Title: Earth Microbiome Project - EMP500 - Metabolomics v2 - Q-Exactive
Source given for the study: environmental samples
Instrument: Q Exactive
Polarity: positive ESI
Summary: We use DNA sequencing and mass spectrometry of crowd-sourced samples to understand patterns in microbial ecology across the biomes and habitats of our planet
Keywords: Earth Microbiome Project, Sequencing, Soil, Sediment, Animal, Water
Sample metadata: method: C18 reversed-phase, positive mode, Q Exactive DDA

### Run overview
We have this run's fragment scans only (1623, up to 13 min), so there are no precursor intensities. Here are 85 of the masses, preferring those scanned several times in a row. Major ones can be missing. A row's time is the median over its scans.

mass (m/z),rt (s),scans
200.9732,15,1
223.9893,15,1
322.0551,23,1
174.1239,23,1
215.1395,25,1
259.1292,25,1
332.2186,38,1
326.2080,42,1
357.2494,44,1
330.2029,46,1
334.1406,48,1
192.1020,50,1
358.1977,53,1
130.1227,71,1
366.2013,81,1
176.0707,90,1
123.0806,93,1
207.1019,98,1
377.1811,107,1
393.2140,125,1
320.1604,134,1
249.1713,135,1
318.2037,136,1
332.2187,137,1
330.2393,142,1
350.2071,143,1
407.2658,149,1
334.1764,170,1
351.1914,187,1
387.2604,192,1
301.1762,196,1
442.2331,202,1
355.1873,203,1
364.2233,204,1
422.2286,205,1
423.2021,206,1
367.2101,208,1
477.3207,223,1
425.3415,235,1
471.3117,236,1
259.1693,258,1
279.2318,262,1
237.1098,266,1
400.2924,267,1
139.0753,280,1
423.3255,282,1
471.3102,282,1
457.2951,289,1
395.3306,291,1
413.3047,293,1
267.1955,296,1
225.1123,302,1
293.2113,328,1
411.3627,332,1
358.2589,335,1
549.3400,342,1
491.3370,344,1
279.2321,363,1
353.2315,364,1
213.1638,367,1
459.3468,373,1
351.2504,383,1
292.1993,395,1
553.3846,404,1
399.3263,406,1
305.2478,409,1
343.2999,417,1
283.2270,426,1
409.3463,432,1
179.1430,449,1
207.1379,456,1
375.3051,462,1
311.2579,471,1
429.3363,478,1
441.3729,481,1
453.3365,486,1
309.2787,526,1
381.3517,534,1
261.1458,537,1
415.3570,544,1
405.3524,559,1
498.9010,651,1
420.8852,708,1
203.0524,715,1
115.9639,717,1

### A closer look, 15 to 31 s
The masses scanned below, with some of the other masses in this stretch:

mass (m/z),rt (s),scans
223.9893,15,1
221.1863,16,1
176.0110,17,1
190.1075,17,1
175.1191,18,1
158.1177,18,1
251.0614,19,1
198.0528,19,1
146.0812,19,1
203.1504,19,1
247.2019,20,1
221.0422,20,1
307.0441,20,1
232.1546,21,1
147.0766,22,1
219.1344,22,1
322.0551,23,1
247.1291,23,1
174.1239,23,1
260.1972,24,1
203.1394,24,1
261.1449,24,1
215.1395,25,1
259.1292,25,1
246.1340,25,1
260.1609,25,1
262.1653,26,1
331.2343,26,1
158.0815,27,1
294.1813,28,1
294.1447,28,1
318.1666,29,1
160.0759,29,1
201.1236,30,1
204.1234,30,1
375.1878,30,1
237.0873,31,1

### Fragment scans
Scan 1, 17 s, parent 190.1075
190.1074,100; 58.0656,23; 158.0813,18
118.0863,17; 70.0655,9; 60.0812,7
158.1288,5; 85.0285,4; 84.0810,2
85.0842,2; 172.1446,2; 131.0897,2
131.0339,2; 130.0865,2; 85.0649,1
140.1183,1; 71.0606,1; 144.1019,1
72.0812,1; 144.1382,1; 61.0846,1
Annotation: Ion formula C8H16NO4+; adduct and structure open.
Fragment ions:
  m/z 58.0656 C3H8N+
  m/z 60.0812 C3H10N+
  m/z 70.0655 C4H8N+
  m/z 84.0810 C5H10N+
  m/z 85.0285 C4H5O2+
  m/z 85.0649 C5H9O+
  m/z 118.0863 C5H12NO2+
  m/z 130.0865 C6H12NO2+
  m/z 131.0339 C5H7O4+
  m/z 158.0813 C7H12NO3+
  m/z 190.1074 C8H16NO4+ (precursor)

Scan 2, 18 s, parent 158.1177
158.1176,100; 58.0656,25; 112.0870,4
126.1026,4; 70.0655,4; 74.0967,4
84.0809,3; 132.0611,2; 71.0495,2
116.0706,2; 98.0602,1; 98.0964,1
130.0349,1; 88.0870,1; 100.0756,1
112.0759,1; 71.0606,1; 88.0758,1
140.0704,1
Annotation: Ion formula C8H16NO2+; adduct and structure open.
Fragment ions:
  m/z 58.0656 C3H8N+
  m/z 70.0655 C4H8N+
  m/z 71.0495 C4H7O+
  m/z 74.0967 C4H12N+
  m/z 84.0809 C5H10N+
  m/z 98.0602 C5H8NO+
  m/z 98.0964 C6H12N+
  m/z 116.0706 C5H10NO2+
  m/z 158.1176 C8H16NO2+ (precursor)

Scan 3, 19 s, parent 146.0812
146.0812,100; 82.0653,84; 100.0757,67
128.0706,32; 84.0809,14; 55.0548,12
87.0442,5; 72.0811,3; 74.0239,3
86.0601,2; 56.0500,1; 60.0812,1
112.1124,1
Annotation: Likely formula C6H11NO3 ([M+H]+, ion C6H12NO3+). Likely class: Carboxylic acids and derivatives.
Fragment ions:
  m/z 55.0548 C4H7+
  m/z 82.0653 C5H8N+
  m/z 84.0809 C5H10N+
  m/z 87.0442 C4H7O2+
  m/z 100.0757 C5H10NO+
  m/z 128.0706 C6H10NO2+
  m/z 146.0812 C6H12NO3+ (precursor)
Structure candidates for C6H11NO3 [M+H]+, most likely first:
  3-hydroxy-2-(prop-1-enylamino)propanoic acid, CC=CNC(CO)C(=O)O 0.44
  something else 0.56

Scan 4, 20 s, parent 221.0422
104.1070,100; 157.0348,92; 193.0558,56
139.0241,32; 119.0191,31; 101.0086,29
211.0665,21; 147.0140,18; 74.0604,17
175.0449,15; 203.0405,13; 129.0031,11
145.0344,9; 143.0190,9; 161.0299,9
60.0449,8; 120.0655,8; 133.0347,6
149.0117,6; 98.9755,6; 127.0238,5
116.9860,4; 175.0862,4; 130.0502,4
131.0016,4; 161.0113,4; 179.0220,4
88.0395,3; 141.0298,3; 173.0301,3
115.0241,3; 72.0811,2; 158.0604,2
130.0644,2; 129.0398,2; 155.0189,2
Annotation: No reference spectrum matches. No confident formula. Small ions: 74.0604 C3H8NO+, 60.0449 C2H6NO+.

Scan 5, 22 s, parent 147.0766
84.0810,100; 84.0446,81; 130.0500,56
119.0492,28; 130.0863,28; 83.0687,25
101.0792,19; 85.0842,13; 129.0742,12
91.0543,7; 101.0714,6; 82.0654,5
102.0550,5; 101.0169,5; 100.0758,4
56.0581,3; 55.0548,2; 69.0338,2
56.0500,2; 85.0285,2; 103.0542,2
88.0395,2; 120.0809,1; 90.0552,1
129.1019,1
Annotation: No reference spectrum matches. No confident formula. Mass differences fit NH3 to 130.0500. Small ions: 130.0500 C5H8NO3+, 101.0714 C4H9N2O+, 84.0810 C5H10N+, 84.0446 C4H6NO+, 82.0654 C5H8N+.

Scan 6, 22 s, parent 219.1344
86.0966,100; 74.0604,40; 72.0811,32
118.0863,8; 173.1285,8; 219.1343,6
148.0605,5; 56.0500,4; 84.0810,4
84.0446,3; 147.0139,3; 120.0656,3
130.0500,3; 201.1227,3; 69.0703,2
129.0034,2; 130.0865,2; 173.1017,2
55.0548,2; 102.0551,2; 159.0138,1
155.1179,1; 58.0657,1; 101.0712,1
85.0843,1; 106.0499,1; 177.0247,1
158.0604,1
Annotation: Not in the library, but it fragments like Thr-Ile (CCC(C)C(NC(=O)C(N)C(C)O)C(=O)O) offset by -14.0157 = -CH2. So [M+H]+ of C9H18N2O4. Reads as one CH2 fewer (demethylated form or lower homolog). Treat the relationship as a lead only.
Fragment ions:
  m/z 55.0548 C4H7+
  m/z 56.0500 C3H6N+
  m/z 58.0657 C3H8N+
  m/z 69.0703 C5H9+
  m/z 72.0811 C4H10N+
  m/z 74.0604 C3H8NO+
  m/z 84.0446 C4H6NO+
  m/z 84.0810 C5H10N+
  m/z 86.0966 C5H12N+
  m/z 101.0712 C4H9N2O+
  m/z 102.0551 C4H8NO2+
  m/z 106.0499 C3H8NO3+
  m/z 118.0863 C5H12NO2+
  m/z 120.0656 C4H10NO3+
  m/z 130.0865 C6H12NO2+
  m/z 155.1179 C8H15N2O+
  m/z 173.1285 C8H17N2O2+
  m/z 201.1227 C9H17N2O3+
  m/z 219.1343 C9H19N2O4+ (precursor)

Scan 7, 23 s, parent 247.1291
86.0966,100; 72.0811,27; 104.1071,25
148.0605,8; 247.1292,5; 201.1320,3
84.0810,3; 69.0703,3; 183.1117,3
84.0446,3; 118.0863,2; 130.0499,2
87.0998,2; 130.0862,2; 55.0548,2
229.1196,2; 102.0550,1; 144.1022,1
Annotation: Likely formula C10H18N2O5 ([M+H]+, ion C10H19N2O5+). Likely class: Carboxylic acids and derivatives.
Fragment ions:
  m/z 72.0811 C4H10N+
  m/z 86.0966 C5H12N+
  m/z 104.1071 C5H14NO+
  m/z 148.0605 C5H10NO4+
  m/z 247.1292 C10H19N2O5+ (precursor)
Structure candidates for C10H18N2O5 [M+H]+, most likely first:
  Ile-Asp, CCC(C)C(N)C(=O)NC(CC(=O)O)C(=O)O 0.14
  Leu-Asp, CC(C)CC(N)C(=O)NC(CC(=O)O)C(=O)O 0.12
  Asp-Ile, CCC(C)C(NC(=O)C(N)CC(=O)O)C(=O)O 0.03
  something else 0.71

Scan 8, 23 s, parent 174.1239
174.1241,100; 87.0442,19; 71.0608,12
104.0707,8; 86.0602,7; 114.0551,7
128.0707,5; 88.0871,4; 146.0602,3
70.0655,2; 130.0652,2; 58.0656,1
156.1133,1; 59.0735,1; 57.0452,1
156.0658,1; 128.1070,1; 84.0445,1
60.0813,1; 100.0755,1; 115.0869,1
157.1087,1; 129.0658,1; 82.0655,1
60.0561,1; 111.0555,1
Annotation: Likely formula C7H15N3O2 ([M+H]+, ion C7H16N3O2+).
Fragment ions:
  m/z 57.0452 C2H5N2+
  m/z 58.0656 C3H8N+
  m/z 60.0813 C3H10N+
  m/z 70.0655 C4H8N+
  m/z 71.0608 C3H7N2+
  m/z 84.0445 C4H6NO+
  m/z 86.0602 C4H8NO+
  m/z 87.0442 C4H7O2+
  m/z 88.0871 C3H10N3+
  m/z 104.0707 C4H10NO2+
  m/z 114.0551 C5H8NO2+
  m/z 128.0707 C6H10NO2+
  m/z 156.1133 C7H14N3O+
  m/z 174.1241 C7H16N3O2+ (precursor)
Structure candidates for C7H15N3O2 [M+H]+, most likely first:
  4-[[amino(dimethylamino)methylidene]amino]butanoic acid, CN(C)C(N)=NCCCC(=O)O 0.13
  something else 0.87

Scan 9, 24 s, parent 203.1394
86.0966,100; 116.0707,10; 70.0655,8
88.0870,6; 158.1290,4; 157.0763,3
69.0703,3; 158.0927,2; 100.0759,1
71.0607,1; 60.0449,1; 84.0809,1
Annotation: Likely formula C9H18N2O3 ([M+H]+, ion C9H19N2O3+).
Fragment ions:
  m/z 70.0655 C4H8N+
  m/z 86.0966 C5H12N+
  m/z 116.0707 C5H10NO2+
Structure candidates for C9H18N2O3 [M+H]+, most likely first:
  Ala-Ile, CCC(C)C(NC(=O)C(C)N)C(=O)O 0.23
  Ala-Leu, CC(C)CC(NC(=O)C(C)N)C(=O)O 0.04
  something else 0.73

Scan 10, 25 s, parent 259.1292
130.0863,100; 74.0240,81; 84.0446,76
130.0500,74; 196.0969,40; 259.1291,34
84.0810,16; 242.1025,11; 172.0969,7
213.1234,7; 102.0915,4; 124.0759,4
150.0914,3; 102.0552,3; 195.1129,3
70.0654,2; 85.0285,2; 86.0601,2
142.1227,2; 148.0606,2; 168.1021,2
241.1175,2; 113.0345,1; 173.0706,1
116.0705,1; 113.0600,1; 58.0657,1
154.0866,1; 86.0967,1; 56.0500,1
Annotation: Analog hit: Glutamylglycine | NC(CCC(=O)NCC(=O)O)C(=O)O | [M+H]+ | delta +54.0470 | +C4H6. So [M+H]+ of C11H18N2O5. The link is tentative.
Fragment ions:
  m/z 56.0500 C3H6N+
  m/z 84.0446 C4H6NO+
  m/z 85.0285 C4H5O2+
  m/z 102.0552 C4H8NO2+
  m/z 130.0500 C5H8NO3+
  m/z 130.0863 C6H12NO2+
  m/z 150.0914 C9H12NO+
  m/z 168.1021 C9H14NO2+
  m/z 196.0969 C10H14NO3+
  m/z 213.1234 C10H17N2O3+
  m/z 242.1025 C11H16NO5+
  m/z 259.1291 C11H19N2O5+ (precursor)

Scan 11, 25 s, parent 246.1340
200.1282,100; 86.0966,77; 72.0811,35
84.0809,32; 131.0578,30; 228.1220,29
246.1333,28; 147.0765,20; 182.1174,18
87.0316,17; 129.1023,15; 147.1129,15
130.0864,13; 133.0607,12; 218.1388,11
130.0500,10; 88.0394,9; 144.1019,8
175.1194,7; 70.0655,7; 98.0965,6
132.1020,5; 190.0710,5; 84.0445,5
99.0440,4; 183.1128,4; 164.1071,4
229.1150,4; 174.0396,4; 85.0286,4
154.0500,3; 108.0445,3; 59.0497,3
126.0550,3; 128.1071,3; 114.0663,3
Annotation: Ion formula C11H20NO5+; adduct and structure open.
Fragment ions:
  m/z 70.0655 C4H8N+
  m/z 72.0811 C4H10N+
  m/z 84.0445 C4H6NO+
  m/z 84.0809 C5H10N+
  m/z 86.0966 C5H12N+
  m/z 88.0394 C3H6NO2+
  m/z 98.0965 C6H12N+
  m/z 99.0440 C5H7O2+
  m/z 130.0500 C5H8NO3+
  m/z 130.0864 C6H12NO2+
  m/z 132.1020 C6H14NO2+
  m/z 144.1019 C7H14NO2+
  m/z 164.1071 C10H14NO+
  m/z 182.1174 C10H16NO2+
  m/z 190.0710 C7H12NO5+
  m/z 200.1282 C10H18NO3+
  m/z 218.1388 C10H20NO4+
  m/z 246.1333 C11H20NO5+ (precursor)

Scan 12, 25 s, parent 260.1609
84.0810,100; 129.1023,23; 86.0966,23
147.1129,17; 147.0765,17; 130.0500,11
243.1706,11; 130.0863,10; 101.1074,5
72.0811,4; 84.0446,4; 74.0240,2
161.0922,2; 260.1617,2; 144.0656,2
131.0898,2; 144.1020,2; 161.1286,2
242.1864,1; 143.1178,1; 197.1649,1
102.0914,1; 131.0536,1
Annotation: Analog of Lysylvaline (CC(C)C(NC(=O)C(N)CCCCN)C(=O)O); mass difference +13.9793, +O -H2. Ion C11H22N3O4+, neutral C11H21N3O4. The formula is firmer than the structure.
Fragment ions:
  m/z 72.0811 C4H10N+
  m/z 74.0240 C2H4NO2+
  m/z 84.0446 C4H6NO+
  m/z 84.0810 C5H10N+
  m/z 86.0966 C5H12N+
  m/z 101.1074 C5H13N2+
  m/z 102.0914 C5H12NO+
  m/z 129.1023 C6H13N2O+
  m/z 130.0500 C5H8NO3+
  m/z 130.0863 C6H12NO2+
  m/z 143.1178 C7H15N2O+
  m/z 144.0656 C6H10NO3+
  m/z 161.0922 C6H13N2O3+
  m/z 260.1617 C11H22N3O4+ (precursor)

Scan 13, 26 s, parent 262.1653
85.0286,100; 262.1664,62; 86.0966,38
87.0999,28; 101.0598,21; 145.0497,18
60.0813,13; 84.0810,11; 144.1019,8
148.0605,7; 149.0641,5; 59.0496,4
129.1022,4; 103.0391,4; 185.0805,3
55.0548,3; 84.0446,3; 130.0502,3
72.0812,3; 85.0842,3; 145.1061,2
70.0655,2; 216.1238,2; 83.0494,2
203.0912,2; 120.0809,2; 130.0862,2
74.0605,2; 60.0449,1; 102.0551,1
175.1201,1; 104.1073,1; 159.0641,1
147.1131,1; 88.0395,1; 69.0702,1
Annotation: Fragments are those of a acylcarnitine. Mass fits CAR 5:0;O, C12H23NO5, as [M+H]+.
Fragment ions:
  m/z 59.0496 C3H7O+
  m/z 60.0813 C3H10N+
  m/z 84.0810 C5H10N+
  m/z 85.0286 C4H5O2+
  m/z 86.0966 C5H12N+
  m/z 101.0598 C5H9O2+
  m/z 103.0391 C4H7O3+
  m/z 144.1019 C7H14NO2+
  m/z 145.0497 C6H9O4+
  m/z 148.0605 C5H10NO4+
  m/z 262.1664 C12H24NO5+ (precursor)

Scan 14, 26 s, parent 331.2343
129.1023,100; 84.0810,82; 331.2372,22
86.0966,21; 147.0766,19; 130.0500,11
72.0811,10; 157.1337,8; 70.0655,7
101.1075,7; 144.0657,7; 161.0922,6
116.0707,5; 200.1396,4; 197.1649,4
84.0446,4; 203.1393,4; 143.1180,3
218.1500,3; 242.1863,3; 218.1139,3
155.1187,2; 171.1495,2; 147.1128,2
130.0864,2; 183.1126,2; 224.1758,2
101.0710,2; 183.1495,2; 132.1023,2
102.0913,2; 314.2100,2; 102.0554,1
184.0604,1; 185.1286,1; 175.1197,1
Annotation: Tentatively Lys-Ala-Leu, CC(C)CC(NC(=O)C(C)NC(=O)C(N)CCCCN)C(=O)O or a related isomer (C15H30N4O4, [M+H]+).
Fragment ions:
  m/z 70.0655 C4H8N+
  m/z 72.0811 C4H10N+
  m/z 84.0810 C5H10N+
  m/z 86.0966 C5H12N+
  m/z 101.1075 C5H13N2+
  m/z 116.0707 C5H10NO2+
  m/z 129.1023 C6H13N2O+
  m/z 130.0500 C5H8NO3+
  m/z 144.0657 C6H10NO3+
  m/z 147.0766 C5H11N2O3+
  m/z 157.1337 C8H17N2O+
  m/z 161.0922 C6H13N2O3+
  m/z 197.1649 C11H21N2O+
  m/z 200.1396 C9H18N3O2+
  m/z 331.2372 C15H31N4O4+ (precursor)

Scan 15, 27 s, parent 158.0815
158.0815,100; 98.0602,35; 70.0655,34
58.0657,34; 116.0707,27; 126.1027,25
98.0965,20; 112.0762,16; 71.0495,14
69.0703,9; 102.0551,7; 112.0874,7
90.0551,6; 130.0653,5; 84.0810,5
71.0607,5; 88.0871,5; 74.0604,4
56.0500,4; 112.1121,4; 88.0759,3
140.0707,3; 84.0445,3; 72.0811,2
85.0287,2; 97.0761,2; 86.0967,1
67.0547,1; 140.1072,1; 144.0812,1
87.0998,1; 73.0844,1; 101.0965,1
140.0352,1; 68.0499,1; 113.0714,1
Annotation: Ion formula C7H12NO3+; adduct and structure open.
Fragment ions:
  m/z 56.0500 C3H6N+
  m/z 58.0657 C3H8N+
  m/z 69.0703 C5H9+
  m/z 70.0655 C4H8N+
  m/z 71.0495 C4H7O+
  m/z 72.0811 C4H10N+
  m/z 74.0604 C3H8NO+
  m/z 84.0445 C4H6NO+
  m/z 84.0810 C5H10N+
  m/z 85.0287 C4H5O2+
  m/z 86.0967 C5H12N+
  m/z 88.0759 C4H10NO+
  m/z 90.0551 C3H8NO2+
  m/z 98.0602 C5H8NO+
  m/z 102.0551 C4H8NO2+
  m/z 112.0762 C6H10NO+
  m/z 116.0707 C5H10NO2+
  m/z 140.0707 C7H10NO2+
  m/z 158.0815 C7H12NO3+ (precursor)

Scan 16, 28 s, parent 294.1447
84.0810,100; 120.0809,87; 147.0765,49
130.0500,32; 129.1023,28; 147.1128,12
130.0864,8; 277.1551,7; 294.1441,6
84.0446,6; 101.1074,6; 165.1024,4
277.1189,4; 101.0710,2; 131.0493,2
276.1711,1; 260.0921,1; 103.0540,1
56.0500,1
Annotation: C14H19N3O4, [M+H]+: Phe-Gln or an isomer (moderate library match). C(N)(=O)CCC(NC(=O)C(N)Cc1ccccc1)C(=O)O.
Fragment ions:
  m/z 84.0446 C4H6NO+
  m/z 84.0810 C5H10N+
  m/z 101.0710 C4H9N2O+
  m/z 101.1074 C5H13N2+
  m/z 120.0809 C8H10N+
  m/z 129.1023 C6H13N2O+
  m/z 130.0500 C5H8NO3+
  m/z 130.0864 C6H12NO2+
  m/z 131.0493 C9H7O+
  m/z 147.0765 C5H11N2O3+
  m/z 165.1024 C9H13N2O+
  m/z 277.1189 C14H17N2O4+
  m/z 294.1441 C14H20N3O4+ (precursor)

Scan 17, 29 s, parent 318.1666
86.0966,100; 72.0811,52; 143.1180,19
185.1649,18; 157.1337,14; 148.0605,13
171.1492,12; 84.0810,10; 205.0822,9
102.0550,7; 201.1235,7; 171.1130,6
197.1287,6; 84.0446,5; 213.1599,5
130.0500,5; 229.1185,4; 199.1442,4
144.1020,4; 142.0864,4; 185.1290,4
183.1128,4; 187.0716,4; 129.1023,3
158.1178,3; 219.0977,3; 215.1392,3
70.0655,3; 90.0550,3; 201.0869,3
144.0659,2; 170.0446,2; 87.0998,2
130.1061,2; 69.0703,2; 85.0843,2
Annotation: Likely formula C13H23N3O6 ([M+H]+, ion C13H24N3O6+).
Fragment ions:
  m/z 72.0811 C4H10N+
  m/z 84.0446 C4H6NO+
  m/z 84.0810 C5H10N+
  m/z 86.0966 C5H12N+
  m/z 102.0550 C4H8NO2+
  m/z 130.0500 C5H8NO3+
  m/z 143.1180 C7H15N2O+
  m/z 148.0605 C5H10NO4+
  m/z 157.1337 C8H17N2O+
  m/z 171.1130 C8H15N2O2+
  m/z 171.1492 C9H19N2O+
  m/z 185.1649 C10H21N2O+
  m/z 197.1287 C10H17N2O2+
  m/z 199.1442 C10H19N2O2+
  m/z 201.1235 C9H17N2O3+
  m/z 205.0822 C7H13N2O5+
  m/z 213.1599 C11H21N2O2+
  m/z 229.1185 C10H17N2O4+
Structure candidates for C13H23N3O6 [M+H]+, most likely first:
  Ala-Val-Glu, CC(N)C(=O)NC(C(=O)NC(CCC(=O)O)C(=O)O)C(C)C 0.09
  Val-Ala-Glu, CC(NC(=O)C(N)C(C)C)C(=O)NC(CCC(=O)O)C(=O)O 0.07
  Gly-Ile-Glu, CCC(C)C(NC(=O)CN)C(=O)NC(CCC(=O)O)C(=O)O 0.03
  something else 0.81

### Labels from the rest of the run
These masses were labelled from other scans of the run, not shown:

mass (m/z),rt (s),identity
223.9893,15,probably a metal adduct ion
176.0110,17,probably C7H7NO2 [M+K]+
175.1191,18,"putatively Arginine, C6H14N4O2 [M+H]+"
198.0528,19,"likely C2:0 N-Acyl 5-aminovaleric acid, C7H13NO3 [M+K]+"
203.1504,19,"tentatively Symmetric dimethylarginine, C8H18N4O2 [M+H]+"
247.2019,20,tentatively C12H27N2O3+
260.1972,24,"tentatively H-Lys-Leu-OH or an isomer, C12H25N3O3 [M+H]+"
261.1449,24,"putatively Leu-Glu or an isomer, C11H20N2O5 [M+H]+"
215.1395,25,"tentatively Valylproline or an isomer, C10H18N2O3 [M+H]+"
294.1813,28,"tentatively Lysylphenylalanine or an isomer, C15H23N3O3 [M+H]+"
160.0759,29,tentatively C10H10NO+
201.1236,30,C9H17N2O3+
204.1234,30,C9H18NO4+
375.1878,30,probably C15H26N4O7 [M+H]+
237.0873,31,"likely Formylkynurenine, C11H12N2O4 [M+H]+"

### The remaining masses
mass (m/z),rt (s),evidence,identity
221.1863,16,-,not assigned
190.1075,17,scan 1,C8H16NO4+
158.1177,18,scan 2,C8H16NO2+
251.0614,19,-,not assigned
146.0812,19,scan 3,probably C6H11NO3 [M+H]+
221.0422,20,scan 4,not assigned
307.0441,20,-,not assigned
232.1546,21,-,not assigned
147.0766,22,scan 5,not assigned
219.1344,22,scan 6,probably C9H18N2O4 [M+H]+
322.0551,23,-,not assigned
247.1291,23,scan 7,probably C10H18N2O5 [M+H]+
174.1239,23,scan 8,probably C7H15N3O2 [M+H]+
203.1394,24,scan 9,probably C9H18N2O3 [M+H]+
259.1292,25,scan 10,probably C11H18N2O5 [M+H]+
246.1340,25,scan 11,C11H20NO5+
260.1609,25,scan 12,C11H22N3O4+
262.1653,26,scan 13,"CAR 5:0;O, C12H23NO5 [M+H]+"
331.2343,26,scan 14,"tentatively Lys-Ala-Leu or an isomer, C15H30N4O4 [M+H]+"
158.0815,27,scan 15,C7H12NO3+
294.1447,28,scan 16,"tentatively Phe-Gln or an isomer, C14H19N3O4 [M+H]+"
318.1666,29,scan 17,probably C13H23N3O6 [M+H]+